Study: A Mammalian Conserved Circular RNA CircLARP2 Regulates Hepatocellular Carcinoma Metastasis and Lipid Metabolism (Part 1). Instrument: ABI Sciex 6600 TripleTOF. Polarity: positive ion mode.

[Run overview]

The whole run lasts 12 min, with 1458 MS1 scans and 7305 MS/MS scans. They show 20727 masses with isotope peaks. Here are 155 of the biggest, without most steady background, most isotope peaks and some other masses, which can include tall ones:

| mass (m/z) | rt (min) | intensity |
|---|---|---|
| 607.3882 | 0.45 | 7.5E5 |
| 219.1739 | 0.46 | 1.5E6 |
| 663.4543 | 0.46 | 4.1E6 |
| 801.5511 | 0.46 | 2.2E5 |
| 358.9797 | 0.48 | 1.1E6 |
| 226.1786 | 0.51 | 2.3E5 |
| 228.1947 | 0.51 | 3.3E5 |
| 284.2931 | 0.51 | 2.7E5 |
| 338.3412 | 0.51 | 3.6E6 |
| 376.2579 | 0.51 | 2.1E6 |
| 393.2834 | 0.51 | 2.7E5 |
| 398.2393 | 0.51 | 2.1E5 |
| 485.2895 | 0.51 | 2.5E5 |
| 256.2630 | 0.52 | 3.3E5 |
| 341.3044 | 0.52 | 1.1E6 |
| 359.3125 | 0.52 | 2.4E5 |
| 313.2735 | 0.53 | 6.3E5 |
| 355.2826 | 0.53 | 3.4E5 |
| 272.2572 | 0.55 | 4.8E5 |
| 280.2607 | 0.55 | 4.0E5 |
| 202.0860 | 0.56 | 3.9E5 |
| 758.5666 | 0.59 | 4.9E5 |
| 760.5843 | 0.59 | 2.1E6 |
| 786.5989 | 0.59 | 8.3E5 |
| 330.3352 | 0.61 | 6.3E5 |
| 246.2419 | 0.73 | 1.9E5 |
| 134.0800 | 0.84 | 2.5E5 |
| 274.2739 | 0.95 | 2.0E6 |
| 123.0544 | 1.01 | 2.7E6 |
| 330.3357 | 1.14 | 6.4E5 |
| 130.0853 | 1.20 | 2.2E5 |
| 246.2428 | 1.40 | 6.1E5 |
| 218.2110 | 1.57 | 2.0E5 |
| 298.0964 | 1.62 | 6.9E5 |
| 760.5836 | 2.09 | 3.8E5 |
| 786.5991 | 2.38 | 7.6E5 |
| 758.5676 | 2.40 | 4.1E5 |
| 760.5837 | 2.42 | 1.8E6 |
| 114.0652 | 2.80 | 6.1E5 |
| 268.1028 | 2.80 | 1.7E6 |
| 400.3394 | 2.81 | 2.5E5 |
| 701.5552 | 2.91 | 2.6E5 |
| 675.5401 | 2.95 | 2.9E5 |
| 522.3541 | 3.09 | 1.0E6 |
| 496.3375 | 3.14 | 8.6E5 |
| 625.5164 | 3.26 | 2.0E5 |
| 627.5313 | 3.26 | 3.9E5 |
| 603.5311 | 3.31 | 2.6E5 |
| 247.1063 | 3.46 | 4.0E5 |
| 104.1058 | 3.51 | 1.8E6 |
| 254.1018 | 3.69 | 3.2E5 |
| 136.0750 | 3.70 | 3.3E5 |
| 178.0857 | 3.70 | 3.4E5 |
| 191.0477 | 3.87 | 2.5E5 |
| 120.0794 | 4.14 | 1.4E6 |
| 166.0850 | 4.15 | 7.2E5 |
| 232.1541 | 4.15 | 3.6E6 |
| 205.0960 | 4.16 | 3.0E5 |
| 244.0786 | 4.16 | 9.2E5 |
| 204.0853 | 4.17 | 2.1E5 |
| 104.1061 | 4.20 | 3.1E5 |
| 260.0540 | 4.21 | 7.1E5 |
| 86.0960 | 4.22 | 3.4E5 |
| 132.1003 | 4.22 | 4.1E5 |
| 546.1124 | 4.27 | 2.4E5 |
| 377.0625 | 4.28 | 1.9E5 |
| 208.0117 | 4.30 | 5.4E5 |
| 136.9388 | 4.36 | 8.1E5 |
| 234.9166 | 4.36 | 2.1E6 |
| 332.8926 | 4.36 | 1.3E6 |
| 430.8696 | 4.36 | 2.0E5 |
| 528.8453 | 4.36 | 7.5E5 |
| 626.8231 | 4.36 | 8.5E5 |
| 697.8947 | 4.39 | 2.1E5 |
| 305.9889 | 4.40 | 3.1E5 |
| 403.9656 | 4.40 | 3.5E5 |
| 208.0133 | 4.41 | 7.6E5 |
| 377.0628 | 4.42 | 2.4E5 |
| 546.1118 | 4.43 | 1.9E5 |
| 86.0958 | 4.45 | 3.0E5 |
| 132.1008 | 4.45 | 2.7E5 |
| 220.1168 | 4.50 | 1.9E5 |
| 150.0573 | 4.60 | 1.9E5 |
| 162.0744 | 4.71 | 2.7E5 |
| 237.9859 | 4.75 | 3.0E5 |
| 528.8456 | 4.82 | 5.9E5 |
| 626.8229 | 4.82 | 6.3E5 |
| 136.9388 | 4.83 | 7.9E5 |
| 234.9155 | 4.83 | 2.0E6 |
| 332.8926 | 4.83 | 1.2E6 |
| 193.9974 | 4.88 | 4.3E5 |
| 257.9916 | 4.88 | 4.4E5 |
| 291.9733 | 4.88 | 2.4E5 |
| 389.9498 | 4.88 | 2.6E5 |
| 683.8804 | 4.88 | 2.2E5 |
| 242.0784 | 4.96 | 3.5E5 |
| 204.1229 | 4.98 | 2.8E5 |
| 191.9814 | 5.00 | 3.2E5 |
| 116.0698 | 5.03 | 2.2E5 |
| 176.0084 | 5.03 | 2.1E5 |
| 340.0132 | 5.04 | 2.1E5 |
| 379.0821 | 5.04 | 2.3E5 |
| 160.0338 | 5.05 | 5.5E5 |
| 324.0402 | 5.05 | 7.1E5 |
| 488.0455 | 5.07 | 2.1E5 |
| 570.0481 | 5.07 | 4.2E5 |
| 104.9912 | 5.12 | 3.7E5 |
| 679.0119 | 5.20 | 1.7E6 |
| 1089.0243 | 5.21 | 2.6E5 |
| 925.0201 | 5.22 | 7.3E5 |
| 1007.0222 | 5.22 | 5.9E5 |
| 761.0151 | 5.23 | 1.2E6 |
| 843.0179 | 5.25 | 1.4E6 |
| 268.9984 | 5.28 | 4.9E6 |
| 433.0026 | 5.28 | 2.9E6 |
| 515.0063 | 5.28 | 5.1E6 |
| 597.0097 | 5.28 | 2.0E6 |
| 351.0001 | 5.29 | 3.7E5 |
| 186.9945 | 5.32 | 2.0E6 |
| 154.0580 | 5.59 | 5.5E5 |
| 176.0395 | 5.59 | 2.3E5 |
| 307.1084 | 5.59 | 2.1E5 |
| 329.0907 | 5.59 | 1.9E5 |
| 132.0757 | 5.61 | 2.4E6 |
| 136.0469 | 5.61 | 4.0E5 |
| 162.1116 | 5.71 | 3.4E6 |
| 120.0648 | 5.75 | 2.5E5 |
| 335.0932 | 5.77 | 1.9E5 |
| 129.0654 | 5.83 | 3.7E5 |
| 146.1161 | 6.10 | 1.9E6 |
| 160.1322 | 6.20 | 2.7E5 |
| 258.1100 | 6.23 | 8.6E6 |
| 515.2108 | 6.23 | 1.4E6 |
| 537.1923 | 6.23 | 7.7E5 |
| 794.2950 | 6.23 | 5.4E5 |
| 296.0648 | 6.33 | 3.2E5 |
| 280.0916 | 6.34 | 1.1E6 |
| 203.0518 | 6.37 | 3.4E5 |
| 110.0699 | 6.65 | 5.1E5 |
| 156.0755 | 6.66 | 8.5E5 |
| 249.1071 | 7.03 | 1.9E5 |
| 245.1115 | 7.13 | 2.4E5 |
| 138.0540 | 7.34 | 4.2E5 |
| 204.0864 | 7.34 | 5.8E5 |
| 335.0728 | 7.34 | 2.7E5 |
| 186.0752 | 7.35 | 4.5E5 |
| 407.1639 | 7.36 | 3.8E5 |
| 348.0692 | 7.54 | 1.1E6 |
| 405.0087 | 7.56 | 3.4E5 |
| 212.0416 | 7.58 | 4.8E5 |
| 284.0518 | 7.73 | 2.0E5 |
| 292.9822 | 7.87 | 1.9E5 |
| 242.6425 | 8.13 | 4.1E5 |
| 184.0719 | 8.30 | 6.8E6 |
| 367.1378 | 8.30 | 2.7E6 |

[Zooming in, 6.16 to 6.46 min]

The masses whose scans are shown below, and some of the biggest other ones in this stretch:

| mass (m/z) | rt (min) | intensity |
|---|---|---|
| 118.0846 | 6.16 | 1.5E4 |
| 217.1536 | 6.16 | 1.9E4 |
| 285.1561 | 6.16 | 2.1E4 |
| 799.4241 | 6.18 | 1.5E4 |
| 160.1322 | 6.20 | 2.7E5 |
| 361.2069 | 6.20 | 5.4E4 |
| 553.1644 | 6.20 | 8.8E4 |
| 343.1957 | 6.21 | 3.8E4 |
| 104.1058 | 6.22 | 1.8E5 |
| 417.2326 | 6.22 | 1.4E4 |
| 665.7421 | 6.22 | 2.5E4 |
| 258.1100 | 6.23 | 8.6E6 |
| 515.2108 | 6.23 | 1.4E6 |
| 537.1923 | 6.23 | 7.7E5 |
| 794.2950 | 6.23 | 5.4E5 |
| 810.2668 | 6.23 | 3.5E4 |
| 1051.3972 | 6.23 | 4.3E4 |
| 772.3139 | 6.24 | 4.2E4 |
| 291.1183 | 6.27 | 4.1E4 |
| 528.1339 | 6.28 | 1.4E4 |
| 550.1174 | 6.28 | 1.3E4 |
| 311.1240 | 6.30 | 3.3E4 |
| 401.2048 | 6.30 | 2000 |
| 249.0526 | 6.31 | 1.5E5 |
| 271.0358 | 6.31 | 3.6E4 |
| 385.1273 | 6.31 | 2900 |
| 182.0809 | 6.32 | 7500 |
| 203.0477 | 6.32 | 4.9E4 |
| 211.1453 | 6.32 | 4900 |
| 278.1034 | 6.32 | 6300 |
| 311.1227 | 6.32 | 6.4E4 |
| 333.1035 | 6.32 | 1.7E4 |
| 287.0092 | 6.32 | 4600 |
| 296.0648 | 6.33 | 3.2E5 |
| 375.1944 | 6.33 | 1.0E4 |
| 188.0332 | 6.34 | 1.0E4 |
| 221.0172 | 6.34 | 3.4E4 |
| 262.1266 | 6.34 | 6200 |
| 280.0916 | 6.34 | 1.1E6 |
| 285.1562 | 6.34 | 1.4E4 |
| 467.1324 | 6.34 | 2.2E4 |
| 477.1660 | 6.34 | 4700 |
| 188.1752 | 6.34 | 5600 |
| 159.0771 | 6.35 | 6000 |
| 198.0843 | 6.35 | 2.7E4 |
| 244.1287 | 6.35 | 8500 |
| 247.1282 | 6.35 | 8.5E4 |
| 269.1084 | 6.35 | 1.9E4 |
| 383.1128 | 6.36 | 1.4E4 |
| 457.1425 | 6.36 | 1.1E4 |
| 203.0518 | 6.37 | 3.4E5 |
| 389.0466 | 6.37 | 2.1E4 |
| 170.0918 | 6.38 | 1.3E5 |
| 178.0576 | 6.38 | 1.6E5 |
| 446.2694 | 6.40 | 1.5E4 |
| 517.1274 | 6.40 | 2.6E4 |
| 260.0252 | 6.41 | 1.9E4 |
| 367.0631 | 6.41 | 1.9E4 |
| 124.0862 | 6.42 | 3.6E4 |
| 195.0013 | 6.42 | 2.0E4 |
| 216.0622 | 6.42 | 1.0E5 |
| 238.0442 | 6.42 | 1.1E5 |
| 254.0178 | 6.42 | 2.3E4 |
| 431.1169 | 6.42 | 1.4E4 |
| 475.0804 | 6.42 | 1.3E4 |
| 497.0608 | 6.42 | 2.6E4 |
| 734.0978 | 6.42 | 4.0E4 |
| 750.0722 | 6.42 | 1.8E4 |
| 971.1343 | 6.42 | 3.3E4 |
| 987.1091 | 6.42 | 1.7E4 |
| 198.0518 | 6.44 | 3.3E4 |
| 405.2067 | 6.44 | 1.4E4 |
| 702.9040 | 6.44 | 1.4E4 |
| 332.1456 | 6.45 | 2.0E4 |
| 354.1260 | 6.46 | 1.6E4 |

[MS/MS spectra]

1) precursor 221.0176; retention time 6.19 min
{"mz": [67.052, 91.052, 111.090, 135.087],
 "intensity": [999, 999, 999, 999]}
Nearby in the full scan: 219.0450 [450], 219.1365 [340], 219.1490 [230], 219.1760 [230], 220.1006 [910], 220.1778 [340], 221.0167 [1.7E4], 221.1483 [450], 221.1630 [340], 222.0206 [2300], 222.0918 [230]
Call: Ion formula C5H11NaO6P+; adduct and structure open. Possibly formed in the source.

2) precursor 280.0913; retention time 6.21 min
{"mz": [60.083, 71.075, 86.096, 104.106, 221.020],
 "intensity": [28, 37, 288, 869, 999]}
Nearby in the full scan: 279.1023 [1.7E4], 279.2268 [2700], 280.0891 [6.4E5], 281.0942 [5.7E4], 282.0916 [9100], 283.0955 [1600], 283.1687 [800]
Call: [M+Na]+, C8H20NO6P, C[N+](C)(C)CCOP(=O)([O-])OCC(O)CO, Glycero-3-phosphocholine [level 2].
Assigned peaks: 86.096 = C5H12N+ loss of C3H8NaO6P; 104.106 = C5H14NO+ choline; 221.020 = C5H11NaO6P+ (*CCOP(=O)([O-])OCC(O)CO)

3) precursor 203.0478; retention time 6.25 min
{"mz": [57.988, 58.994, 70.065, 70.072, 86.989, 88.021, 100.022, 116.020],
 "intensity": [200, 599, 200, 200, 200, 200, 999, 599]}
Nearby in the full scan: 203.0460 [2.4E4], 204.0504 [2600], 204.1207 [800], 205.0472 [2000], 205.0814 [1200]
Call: Ion formula C7H11N2O3S+; adduct and structure open.
Assigned peaks: 58.994 = C2H3S+ loss of C5H8N2O3; 70.065 = C4H8N+ loss of C3H3NO3S; 86.989 = C3H3OS+ loss of C4H8N2O2; 88.021 = C3H6NS+ loss of C4H5NO3; 100.022 = C4H6NS+ loss of C3H5NO3

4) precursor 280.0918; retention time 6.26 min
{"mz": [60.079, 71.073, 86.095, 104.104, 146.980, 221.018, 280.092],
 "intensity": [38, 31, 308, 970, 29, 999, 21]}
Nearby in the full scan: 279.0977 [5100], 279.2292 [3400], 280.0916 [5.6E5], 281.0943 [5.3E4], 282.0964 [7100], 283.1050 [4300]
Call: C8H20NO6P, seen as [M+Na]+. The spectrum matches Glycero-3-phosphocholine, C[N+](C)(C)CCOP(=O)([O-])OCC(O)CO (MSI level 2).
Assigned peaks: 221.018 = C5H11NaO6P+ (*CCOP(=O)([O-])OCC(O)CO); 280.092 = C8H20NNaO6P+ precursor

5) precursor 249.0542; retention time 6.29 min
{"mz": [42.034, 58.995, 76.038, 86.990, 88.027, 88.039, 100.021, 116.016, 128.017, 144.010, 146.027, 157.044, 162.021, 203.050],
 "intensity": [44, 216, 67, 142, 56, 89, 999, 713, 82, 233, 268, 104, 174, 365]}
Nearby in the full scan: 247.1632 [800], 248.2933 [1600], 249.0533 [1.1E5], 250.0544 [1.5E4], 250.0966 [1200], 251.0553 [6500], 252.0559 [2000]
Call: C8H13N2O5S+; most likely C8H12N2O5S as [M+H]+. No structure assigned. Likely class: Carboxylic acids and derivatives.
Chance of each structure for C8H12N2O5S [M+H]+: CC1(C(=O)O)NC(C(=O)NCC(=O)O)CS1 (in silico) (17%); O=C(O)CNC(=O)C1CSCC(C(=O)O)N1 (in silico) (3%); none of these (80%)
Assigned peaks: 42.034 = C2H4N+; 58.995 = C2H3S+ loss of C6H10N2O5; 76.038 = C2H6NO2+ loss of C6H7NO3S; 86.990 = C3H3OS+ loss of C5H10N2O4; 88.039 = C3H6NO2+ loss of C5H7NO3S; 100.021 = C4H6NS+ loss of C4H7NO5; 116.016 = C4H6NOS+ loss of C4H7NO4; 128.017 = C5H6NOS+ loss of C3H7NO4; 144.010 = C5H6NO2S+ loss of C3H7NO3; 146.027 = C5H8NO2S+ loss of C3H5NO3; 162.021 = C5H8NO3S+ loss of C3H5NO2; 203.050 = C7H11N2O3S+ loss of CH2O2

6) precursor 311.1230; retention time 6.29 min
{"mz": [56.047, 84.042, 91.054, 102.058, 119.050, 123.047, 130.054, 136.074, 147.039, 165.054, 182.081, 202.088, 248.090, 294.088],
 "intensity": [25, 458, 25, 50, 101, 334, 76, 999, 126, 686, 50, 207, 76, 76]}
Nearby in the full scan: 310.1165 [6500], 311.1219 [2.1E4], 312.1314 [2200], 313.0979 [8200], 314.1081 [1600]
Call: [M+H]+ of Glutamyltyrosine (C14H18N2O6); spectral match. NC(CCC(O)=NC(Cc1ccc(O)cc1)C(=O)O)C(=O)O.
Assigned peaks: 91.054 = C7H7+ benzyl/tropylium; 147.039 = C4H7N2O4+ loss of C10H12O2; 165.054 = C9H9O3+ (*C(Cc1ccc(O)cc1)C(=O)O); 182.081 = C9H12NO3+ loss of C5H7NO3; 202.088 = C12H12NO2+ loss of C2H7NO4; 248.090 = C13H14NO4+ loss of CH5NO2

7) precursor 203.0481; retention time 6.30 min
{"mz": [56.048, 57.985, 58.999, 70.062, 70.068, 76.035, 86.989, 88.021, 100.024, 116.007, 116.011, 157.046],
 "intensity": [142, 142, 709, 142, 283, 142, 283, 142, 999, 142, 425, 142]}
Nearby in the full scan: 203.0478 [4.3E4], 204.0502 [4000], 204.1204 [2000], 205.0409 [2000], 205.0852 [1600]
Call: Ion formula C7H11N2O3S+; adduct and structure open. This scan alone may not settle the call. Some main peaks are unassigned, so the spectrum may be mixed.

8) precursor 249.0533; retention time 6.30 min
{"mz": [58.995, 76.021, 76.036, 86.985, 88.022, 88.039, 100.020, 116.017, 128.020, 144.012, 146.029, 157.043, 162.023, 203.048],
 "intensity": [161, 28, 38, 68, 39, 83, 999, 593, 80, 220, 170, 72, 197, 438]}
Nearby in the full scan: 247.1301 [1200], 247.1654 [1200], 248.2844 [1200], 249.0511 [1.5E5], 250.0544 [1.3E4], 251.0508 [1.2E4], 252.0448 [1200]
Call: C8H13N2O5S+; most likely C8H12N2O5S as [M+H]+. No structure assigned.
Chance of each structure for C8H12N2O5S [M+H]+: CC1(C(=O)O)NC(C(=O)NCC(=O)O)CS1 (in silico) (17%); O=C(O)CNC(=O)C1CSCC(C(=O)O)N1 (in silico) (3%); none of these (80%)
Assigned peaks: 58.995 = C2H3S+ loss of C6H10N2O5; 88.039 = C3H6NO2+ loss of C5H7NO3S; 100.020 = C4H6NS+ loss of C4H7NO5; 116.017 = C4H6NOS+ loss of C4H7NO4; 144.012 = C5H6NO2S+ loss of C3H7NO3; 157.043 = C6H9N2OS+ loss of C2H4O4; 162.023 = C5H8NO3S+ loss of C3H5NO2; 203.048 = C7H11N2O3S+ loss of CH2O2

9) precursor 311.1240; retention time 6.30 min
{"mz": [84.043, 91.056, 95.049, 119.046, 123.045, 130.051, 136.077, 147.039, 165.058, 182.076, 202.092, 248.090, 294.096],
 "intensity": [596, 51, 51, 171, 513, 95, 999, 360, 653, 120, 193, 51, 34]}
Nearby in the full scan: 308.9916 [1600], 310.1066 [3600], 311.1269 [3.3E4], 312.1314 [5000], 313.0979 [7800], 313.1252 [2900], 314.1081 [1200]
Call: [M+H]+ of C14H18N2O6, probably Glutamyltyrosine, NC(CCC(=O)NC(Cc1ccc(O)cc1)C(=O)O)C(=O)O.

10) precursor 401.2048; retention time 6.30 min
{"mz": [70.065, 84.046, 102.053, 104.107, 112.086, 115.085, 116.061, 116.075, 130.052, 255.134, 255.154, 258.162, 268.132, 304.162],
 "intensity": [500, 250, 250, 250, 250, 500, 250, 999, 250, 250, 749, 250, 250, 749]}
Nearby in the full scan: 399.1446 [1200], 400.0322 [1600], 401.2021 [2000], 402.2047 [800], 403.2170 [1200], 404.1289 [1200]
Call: Small ions: 115.085 C5H11N2O+, 104.107 C5H14NO+, 84.046 C4H6NO+, 70.065 C4H8N+. Possible markers: 104.107 (choline), 84.046 (glutamate or glutamine fragment), 70.065 (proline immonium).

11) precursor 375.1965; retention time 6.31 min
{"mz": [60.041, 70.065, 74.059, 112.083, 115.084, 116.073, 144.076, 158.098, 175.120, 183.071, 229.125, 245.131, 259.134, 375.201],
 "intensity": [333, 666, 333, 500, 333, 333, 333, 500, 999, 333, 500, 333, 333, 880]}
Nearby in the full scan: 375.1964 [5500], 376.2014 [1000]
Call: Small ions: 74.059 C3H8NO+, 70.065 C4H8N+. Possible markers: 70.065 (proline immonium).

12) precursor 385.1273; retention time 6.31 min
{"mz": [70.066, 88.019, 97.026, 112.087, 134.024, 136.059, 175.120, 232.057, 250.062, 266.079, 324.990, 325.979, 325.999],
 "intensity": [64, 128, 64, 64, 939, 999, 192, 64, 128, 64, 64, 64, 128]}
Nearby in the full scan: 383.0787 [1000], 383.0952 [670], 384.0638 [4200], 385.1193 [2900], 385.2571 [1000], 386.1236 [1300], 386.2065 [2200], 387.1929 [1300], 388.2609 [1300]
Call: [M+H]+ of C14H20N6O5S, probably S-adenosylhomocysteine, Nc1ncnc2c1ncn2C1OC(CSCCC(N)C(=O)O)C(O)C1O.
Chance of each structure for C14H20N6O5S [M+H]+: S-adenosylhomocysteine, Nc1ncnc2c1ncn2C1OC(CSCCC(N)C(=O)O)C(O)C1O (88%); none of these (12%)
Assigned peaks: 70.066 = C4H8N+; 112.087 = C5H10N3+; 134.024 = C7H4NO2+; 136.059 = C4H10NO4+

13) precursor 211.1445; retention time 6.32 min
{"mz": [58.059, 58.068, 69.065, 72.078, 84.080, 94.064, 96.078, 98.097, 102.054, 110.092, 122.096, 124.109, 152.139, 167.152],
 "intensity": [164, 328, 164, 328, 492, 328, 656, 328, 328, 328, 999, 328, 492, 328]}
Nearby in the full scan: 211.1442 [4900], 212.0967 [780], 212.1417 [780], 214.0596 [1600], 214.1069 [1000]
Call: Small ions: 122.096 C8H12N+, 102.054 C4H8NO2+, 98.097 C6H12N+, 84.080 C5H10N+. Possible markers: 84.080 (lysine or pipecolate immonium).

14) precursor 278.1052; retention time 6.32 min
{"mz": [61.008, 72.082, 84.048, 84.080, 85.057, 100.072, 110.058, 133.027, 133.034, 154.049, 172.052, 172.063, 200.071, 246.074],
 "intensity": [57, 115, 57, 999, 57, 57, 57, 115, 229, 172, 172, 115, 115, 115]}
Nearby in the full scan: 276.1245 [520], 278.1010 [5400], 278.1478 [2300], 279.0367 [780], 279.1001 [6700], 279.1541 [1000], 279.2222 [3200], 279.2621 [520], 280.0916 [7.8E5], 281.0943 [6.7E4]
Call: Small ions: 84.080 C5H10N+, 72.082 C4H10N+. Possible markers: 84.080 (lysine or pipecolate immonium).

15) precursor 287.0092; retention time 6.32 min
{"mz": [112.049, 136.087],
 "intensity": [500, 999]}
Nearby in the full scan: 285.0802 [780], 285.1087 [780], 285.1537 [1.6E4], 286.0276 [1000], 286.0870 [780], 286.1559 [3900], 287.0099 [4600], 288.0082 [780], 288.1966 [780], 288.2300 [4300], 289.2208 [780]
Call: Ion formula C8H12KN2O5S+; adduct and structure open. This ion alone may not settle the call.

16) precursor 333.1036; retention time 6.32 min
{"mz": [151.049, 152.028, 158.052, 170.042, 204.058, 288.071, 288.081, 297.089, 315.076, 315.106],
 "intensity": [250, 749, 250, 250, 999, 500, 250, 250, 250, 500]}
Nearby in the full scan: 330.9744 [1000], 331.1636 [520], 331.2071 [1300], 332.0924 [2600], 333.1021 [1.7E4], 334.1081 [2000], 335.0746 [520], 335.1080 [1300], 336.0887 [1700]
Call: Appears at about the same time as scan 6, and the two masses fit one molecule, C14H18N2O6, as [M+H]+ there and [M+Na]+ here. That would make the ion C14H18N2NaO6+.

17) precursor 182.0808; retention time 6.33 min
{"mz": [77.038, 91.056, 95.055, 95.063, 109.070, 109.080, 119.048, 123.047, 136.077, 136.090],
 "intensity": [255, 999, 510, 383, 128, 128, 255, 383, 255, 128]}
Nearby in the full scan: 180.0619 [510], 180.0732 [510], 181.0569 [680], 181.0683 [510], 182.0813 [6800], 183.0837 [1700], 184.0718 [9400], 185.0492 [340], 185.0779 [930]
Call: Ion formula C9H12NO3+; adduct and structure open. Some main peaks are unassigned, so the spectrum may be mixed.

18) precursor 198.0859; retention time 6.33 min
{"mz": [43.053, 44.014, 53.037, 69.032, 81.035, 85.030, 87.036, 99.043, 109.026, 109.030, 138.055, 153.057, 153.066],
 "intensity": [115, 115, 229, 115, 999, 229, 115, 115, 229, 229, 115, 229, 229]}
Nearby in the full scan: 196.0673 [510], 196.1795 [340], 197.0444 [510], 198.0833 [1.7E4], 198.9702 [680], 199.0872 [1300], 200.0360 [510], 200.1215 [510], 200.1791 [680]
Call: Best ion formula, uncertain: C6H13N3NaO3+. This ion alone may not settle the call. Some main peaks are unassigned, so the spectrum may be mixed.

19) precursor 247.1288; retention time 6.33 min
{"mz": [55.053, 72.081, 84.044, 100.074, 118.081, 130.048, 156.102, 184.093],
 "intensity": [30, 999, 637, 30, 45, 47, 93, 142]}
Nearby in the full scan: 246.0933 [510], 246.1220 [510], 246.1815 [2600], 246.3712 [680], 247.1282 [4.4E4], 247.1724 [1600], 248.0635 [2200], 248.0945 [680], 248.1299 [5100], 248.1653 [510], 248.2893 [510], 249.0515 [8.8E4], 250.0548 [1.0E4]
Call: [M+H]+ of C10H18N2O5; best candidate, uncertain: gamma-glutamylvaline, CC(C)C(NC(=O)CCC(N)C(=O)O)C(=O)O.
Chance of each structure for C10H18N2O5 [M+H]+: gamma-glutamylvaline, CC(C)C(NC(=O)CCC(N)C(=O)O)C(=O)O (68%); 2-amino-5-[[(1S)-1-carboxybutyl]amino]-5-oxopentanoic acid, CCCC(NC(=O)CCC(N)C(=O)O)C(=O)O (4%); none of these (28%)
Assigned peaks: 72.081 = C4H10N+ loss of C6H9NO5; 84.044 = C4H6NO+ loss of C6H13NO4; 156.102 = C8H14NO2+ loss of C2H5NO3

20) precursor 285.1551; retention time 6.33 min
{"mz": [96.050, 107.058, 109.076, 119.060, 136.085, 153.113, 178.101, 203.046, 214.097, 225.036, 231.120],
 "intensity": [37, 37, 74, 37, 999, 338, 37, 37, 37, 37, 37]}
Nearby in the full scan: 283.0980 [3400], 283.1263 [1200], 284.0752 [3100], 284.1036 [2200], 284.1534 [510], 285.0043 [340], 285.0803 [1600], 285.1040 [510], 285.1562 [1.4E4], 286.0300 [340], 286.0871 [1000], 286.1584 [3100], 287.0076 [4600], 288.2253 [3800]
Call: Ion formula C12H21N4O4+; adduct and structure open. This ion alone may not settle the call.
Assigned peaks: 109.076 = C6H9N2+ loss of C6H12N2O4; 136.085 = C7H10N3+ loss of C5H11NO4; 153.113 = C7H13N4+ loss of C5H8O4

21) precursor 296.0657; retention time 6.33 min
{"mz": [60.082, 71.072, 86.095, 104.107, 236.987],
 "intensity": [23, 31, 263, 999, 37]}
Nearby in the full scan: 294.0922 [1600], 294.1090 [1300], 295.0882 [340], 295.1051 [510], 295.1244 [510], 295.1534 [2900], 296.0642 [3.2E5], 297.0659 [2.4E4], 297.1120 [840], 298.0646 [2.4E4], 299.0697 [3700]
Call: Comes out with scan 2, and together they fit one molecule, C8H20NO6P, as [M+Na]+ there and [M+K]+ here. Best structure, with high confidence: Glycero-3-phosphocholine, C[N+](C)(C)CCOP(=O)([O-])OCC(O)CO (C8H20NO6P, [M+K]+).
Chance of each structure for C8H20NO6P [M+K]+: Glycero-3-phosphocholine, C[N+](C)(C)CCOP(=O)([O-])OCC(O)CO (95%); none of these (5%)
Assigned peaks: 104.107 = C5H14NO+ choline

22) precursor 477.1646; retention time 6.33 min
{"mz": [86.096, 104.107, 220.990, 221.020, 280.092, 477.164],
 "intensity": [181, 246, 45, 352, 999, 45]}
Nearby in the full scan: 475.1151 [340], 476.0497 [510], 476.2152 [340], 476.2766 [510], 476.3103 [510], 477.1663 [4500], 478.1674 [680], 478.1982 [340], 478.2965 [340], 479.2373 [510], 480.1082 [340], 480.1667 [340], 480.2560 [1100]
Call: Small ions: 104.107 C5H14NO+, 86.096 C5H12N+. Possible markers: 104.107 (choline), 86.096 (leucine or isoleucine immonium). Candidate ion formulas, none certain: C19H30N2O10P+, score 0.09.

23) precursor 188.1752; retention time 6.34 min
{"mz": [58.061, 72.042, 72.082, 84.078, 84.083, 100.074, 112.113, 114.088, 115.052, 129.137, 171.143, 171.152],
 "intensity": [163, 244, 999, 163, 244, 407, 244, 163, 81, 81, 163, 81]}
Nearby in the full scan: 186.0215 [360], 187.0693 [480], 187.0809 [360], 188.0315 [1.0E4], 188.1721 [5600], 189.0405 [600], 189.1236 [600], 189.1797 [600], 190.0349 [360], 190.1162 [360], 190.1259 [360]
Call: Small ions: 129.137 C7H17N2+, 112.113 C7H14N+, 72.082 C4H10N+.

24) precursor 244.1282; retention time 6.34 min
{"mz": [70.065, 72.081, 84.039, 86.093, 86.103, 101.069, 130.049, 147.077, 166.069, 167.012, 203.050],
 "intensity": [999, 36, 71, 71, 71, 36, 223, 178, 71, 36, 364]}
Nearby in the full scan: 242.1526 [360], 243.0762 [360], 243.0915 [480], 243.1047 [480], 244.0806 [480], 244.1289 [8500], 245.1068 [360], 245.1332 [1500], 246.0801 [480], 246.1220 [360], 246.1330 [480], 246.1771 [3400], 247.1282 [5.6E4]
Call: [M+H]+ of C10H17N3O4; probably Pro-Gln, NC(=O)CCC(NC(=O)C1CCCN1)C(=O)O or a near isomer. Likely class: Carboxylic acids and derivatives.
Assigned peaks: 70.065 = C4H8N+ loss of C6H10N2O4; 130.049 = C5H8NO3+ loss of C5H10N2O; 147.077 = C5H11N2O3+ loss of C5H7NO

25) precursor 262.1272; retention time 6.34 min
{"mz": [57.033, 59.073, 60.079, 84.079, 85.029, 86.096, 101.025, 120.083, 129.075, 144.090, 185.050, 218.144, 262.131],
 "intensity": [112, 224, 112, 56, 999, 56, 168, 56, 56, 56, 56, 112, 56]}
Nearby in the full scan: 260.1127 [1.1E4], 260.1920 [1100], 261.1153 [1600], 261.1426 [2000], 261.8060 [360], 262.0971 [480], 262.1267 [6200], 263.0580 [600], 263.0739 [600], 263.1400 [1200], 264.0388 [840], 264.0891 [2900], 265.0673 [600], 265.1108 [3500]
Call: Probably CAR 4:1;O2, C11H19NO6, as [M+H]+.
Assigned peaks: 57.033 = C3H5O+; 84.079 = C5H10N+ loss of C6H10O6; 85.029 = C4H5O2+ loss of C7H15NO4; 86.096 = C5H12N+ loss of C6H8O6; 262.131 = C11H20NO6+ precursor

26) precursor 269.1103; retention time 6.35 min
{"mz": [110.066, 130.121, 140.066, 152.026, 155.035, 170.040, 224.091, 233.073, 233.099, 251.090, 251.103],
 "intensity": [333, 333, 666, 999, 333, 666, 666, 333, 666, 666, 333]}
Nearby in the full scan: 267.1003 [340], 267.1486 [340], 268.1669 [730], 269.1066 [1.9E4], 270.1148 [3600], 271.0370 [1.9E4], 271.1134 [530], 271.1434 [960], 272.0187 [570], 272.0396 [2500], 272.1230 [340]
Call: Elutes with scan 19, and the two masses fit one molecule, C10H18N2O5, as [M+H]+ there and [M+Na]+ here. So this ion is probably C10H18N2NaO5+.

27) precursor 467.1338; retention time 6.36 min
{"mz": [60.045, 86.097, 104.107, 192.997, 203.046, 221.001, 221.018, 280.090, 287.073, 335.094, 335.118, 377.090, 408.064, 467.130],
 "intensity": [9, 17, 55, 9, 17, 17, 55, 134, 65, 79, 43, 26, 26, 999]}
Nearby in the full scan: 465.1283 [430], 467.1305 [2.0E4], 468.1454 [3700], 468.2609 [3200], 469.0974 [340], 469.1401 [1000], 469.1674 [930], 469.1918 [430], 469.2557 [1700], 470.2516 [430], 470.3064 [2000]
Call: Losses from the precursor: C5H8O4 to 335.094, C6H12O6 to 287.073. Small ions: 104.107 C5H14NO+, 86.097 C5H12N+, 60.045 C2H6NO+. Possible markers: 104.107 (choline).

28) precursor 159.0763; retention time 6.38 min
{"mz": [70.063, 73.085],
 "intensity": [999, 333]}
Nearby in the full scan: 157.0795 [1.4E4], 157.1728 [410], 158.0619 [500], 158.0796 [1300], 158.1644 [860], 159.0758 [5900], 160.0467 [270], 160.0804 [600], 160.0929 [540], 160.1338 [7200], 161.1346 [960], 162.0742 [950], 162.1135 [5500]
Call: Ion formula C6H11N2O3+; adduct and structure open. This scan alone may not settle the call.

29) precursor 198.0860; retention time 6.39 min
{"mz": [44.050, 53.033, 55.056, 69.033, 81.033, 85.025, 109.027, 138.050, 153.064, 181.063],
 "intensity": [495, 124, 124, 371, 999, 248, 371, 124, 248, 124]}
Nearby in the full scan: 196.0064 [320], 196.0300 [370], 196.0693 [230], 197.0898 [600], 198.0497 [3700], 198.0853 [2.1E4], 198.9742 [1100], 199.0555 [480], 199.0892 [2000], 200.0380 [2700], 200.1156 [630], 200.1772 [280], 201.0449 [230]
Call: Best ion formula, uncertain: C6H13N3NaO3+. This ion alone may not settle the call.
Assigned peaks: 44.050 = C2H6N+ loss of C4H7N2NaO3; 69.033 = C4H5O+ loss of C2H8N3NaO2; 81.033 = C5H5O+; 85.025 = C2H6NaO2+ loss of C4H7N3O; 153.064 = C5H10N2NaO2+ loss of CH3NO

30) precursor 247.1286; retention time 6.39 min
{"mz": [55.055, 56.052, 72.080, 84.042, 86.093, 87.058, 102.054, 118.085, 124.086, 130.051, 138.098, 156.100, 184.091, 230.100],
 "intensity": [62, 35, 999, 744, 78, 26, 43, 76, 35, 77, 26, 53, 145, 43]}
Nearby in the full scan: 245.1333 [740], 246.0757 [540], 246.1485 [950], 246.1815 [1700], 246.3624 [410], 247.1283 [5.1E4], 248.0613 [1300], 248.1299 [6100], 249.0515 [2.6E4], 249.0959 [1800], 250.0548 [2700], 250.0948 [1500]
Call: C10H19N2O5+; most likely C10H18N2O5 as [M+H]+. No structure assigned. Likely class: Carboxylic acids and derivatives. This scan alone may not settle the call.
Chance of each structure for C10H18N2O5 [M+H]+: gamma-glutamylvaline, CC(C)C(NC(=O)CCC(N)C(=O)O)C(=O)O (26%); H-glu-val-oh, CC(C)C(NC(=O)C(N)CCC(=O)O)C(=O)O (10%); none of these (64%)
Assigned peaks: 55.055 = C4H7+ loss of C6H12N2O5; 72.080 = C4H10N+ loss of C6H9NO5; 102.054 = C4H8NO2+ loss of C6H11NO3; 118.085 = C5H12NO2+ loss of C5H7NO3; 130.051 = C5H8NO3+ loss of C5H11NO2; 156.100 = C8H14NO2+ loss of C2H5NO3; 230.100 = C10H16NO5+ loss of NH3

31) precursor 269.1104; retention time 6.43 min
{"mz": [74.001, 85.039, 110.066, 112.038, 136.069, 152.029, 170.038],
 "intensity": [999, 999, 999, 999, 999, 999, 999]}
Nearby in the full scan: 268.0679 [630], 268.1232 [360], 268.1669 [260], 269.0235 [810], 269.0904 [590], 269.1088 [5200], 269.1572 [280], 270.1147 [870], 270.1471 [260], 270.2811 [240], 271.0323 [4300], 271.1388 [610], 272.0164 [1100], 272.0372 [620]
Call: Elutes with scan 19, and together they fit one molecule, C10H18N2O5, as [M+H]+ there and [M+Na]+ here. So this ion is probably C10H18N2NaO5+.

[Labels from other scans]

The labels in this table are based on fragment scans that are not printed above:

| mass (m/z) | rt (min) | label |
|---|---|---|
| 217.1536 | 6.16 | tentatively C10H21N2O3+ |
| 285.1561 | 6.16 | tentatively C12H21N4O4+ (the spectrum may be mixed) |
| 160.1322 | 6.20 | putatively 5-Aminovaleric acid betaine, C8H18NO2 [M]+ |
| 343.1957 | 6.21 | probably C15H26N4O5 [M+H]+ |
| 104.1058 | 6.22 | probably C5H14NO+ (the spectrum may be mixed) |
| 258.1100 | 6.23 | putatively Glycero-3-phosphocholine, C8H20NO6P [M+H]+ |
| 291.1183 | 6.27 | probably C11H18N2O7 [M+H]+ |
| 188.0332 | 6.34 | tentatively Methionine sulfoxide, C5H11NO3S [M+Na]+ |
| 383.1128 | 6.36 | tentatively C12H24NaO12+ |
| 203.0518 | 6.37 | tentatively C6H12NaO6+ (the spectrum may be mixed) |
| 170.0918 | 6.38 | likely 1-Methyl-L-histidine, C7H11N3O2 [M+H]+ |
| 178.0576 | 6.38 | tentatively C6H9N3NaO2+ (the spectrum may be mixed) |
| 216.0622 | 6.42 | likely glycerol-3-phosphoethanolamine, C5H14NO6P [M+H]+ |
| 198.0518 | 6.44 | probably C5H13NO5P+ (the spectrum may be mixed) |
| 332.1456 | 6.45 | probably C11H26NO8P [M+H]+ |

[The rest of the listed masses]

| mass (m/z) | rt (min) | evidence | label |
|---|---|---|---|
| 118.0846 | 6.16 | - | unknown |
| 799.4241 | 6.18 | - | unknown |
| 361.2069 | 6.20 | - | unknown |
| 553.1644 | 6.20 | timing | probably [2M+K]+ of the molecule that gives 258.1100 (putatively Glycero-3-phosphocholine) |
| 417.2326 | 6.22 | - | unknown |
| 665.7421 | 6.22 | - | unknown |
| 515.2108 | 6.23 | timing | probably [2M+H]+ of the molecule that gives 258.1100 (putatively Glycero-3-phosphocholine) |
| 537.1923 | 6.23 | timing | probably [2M+Na]+ of the molecule that gives 258.1100 (putatively Glycero-3-phosphocholine) |
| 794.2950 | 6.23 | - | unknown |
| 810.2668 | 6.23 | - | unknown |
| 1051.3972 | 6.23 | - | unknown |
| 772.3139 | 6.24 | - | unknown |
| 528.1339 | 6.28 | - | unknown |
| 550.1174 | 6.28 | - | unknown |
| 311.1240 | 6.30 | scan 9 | likely Glutamyltyrosine, C14H18N2O6 [M+H]+ |
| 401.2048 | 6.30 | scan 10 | unknown |
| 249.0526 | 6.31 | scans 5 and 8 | probably C8H12N2O5S [M+H]+ |
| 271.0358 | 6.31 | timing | probably [M+Na]+ of the molecule that gives 249.0526 (C8H12N2O5S) |
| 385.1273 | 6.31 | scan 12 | likely S-adenosylhomocysteine, C14H20N6O5S [M+H]+ |
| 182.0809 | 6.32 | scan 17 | probably C9H12NO3+ (the spectrum may be mixed) |
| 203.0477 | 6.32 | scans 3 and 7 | C7H11N2O3S+ |
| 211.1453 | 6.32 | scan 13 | unknown |
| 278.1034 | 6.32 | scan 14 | unknown |
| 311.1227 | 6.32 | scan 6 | putatively Glutamyltyrosine, C14H18N2O6 [M+H]+ |
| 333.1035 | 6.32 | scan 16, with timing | probably [M+Na]+ of the molecule that gives 311.1227 (putatively Glutamyltyrosine) |
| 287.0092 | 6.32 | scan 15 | probably C8H12KN2O5S+ |
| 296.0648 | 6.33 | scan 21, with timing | probably [M+K]+ of the molecule that gives 280.0916 (putatively Glycero-3-phosphocholine) |
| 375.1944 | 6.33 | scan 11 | unknown |
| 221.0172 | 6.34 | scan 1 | probably C5H11NaO6P+ |
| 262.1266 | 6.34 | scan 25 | likely CAR 4:1;O2, C11H19NO6 [M+H]+ |
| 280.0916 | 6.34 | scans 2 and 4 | putatively Glycero-3-phosphocholine, C8H20NO6P [M+Na]+ |
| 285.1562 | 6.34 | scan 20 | probably C12H21N4O4+ |
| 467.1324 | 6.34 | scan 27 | unknown |
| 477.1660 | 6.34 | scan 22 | unknown |
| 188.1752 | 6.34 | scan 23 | unknown |
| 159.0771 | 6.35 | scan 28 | probably C6H11N2O3+ |
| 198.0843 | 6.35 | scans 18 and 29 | tentatively C6H13N3NaO3+ (the spectrum may be mixed) |
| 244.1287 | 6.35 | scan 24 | likely Pro-Gln or an isomer, C10H17N3O4 [M+H]+ |
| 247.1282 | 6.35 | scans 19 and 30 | tentatively gamma-glutamylvaline, C10H18N2O5 [M+H]+ |
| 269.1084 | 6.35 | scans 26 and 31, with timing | probably [M+Na]+ of the molecule that gives 247.1282 (tentatively gamma-glutamylvaline) |
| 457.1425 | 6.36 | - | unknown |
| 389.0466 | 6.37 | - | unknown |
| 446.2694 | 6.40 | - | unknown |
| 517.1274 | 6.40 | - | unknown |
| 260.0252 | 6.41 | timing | probably [M+2Na-H]+ of the molecule that gives 216.0622 (likely glycerol-3-phosphoethanolamine) |
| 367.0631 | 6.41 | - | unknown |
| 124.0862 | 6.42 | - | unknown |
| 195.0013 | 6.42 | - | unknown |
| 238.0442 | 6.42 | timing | probably [M+Na]+ of the molecule that gives 216.0622 (likely glycerol-3-phosphoethanolamine) |
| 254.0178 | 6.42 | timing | probably [M+K]+ of the molecule that gives 216.0622 (likely glycerol-3-phosphoethanolamine) |
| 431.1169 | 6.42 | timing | probably [2M+H]+ of the molecule that gives 216.0622 (likely glycerol-3-phosphoethanolamine) |
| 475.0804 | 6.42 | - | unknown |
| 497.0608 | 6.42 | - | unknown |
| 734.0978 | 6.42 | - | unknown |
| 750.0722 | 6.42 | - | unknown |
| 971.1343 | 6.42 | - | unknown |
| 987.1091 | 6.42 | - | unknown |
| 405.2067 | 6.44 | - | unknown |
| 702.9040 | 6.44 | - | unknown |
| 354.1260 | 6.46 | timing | probably [M+Na]+ of the molecule that gives 332.1456 (C11H26NO8P) |

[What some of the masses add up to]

- At 6.23 min, 4 masses probably come from one molecule, putatively Glycero-3-phosphocholine (C8H20NO6P): 258.1100 [M+H]+, 515.2108 [2M+H]+, 537.1923 [2M+Na]+ and 553.1644 [2M+K]+.
- At 6.31 min, 2 masses probably come from one molecule, C8H12N2O5S: 249.0526 [M+H]+ and 271.0358 [M+Na]+.
- At 6.32 min, 2 masses probably come from one molecule, putatively Glutamyltyrosine (C14H18N2O6): 311.1227 [M+H]+ and 333.1035 [M+Na]+.
- At 6.34 min, 2 masses probably come from one molecule, putatively Glycero-3-phosphocholine (C8H20NO6P): 280.0916 [M+Na]+ and 296.0648 [M+K]+.
- At 6.35 min, 2 masses probably come from one molecule, tentatively gamma-glutamylvaline (C10H18N2O5): 247.1282 [M+H]+ and 269.1084 [M+Na]+.
- At 6.42 min, 5 masses probably come from one molecule, likely glycerol-3-phosphoethanolamine (C5H14NO6P): 216.0622 [M+H]+, 238.0442 [M+Na]+, 254.0178 [M+K]+, 260.0252 [M+2Na-H]+ and 431.1169 [2M+H]+.
- At 6.45 min, 2 masses probably come from one molecule, C11H26NO8P: 332.1456 [M+H]+ and 354.1260 [M+Na]+.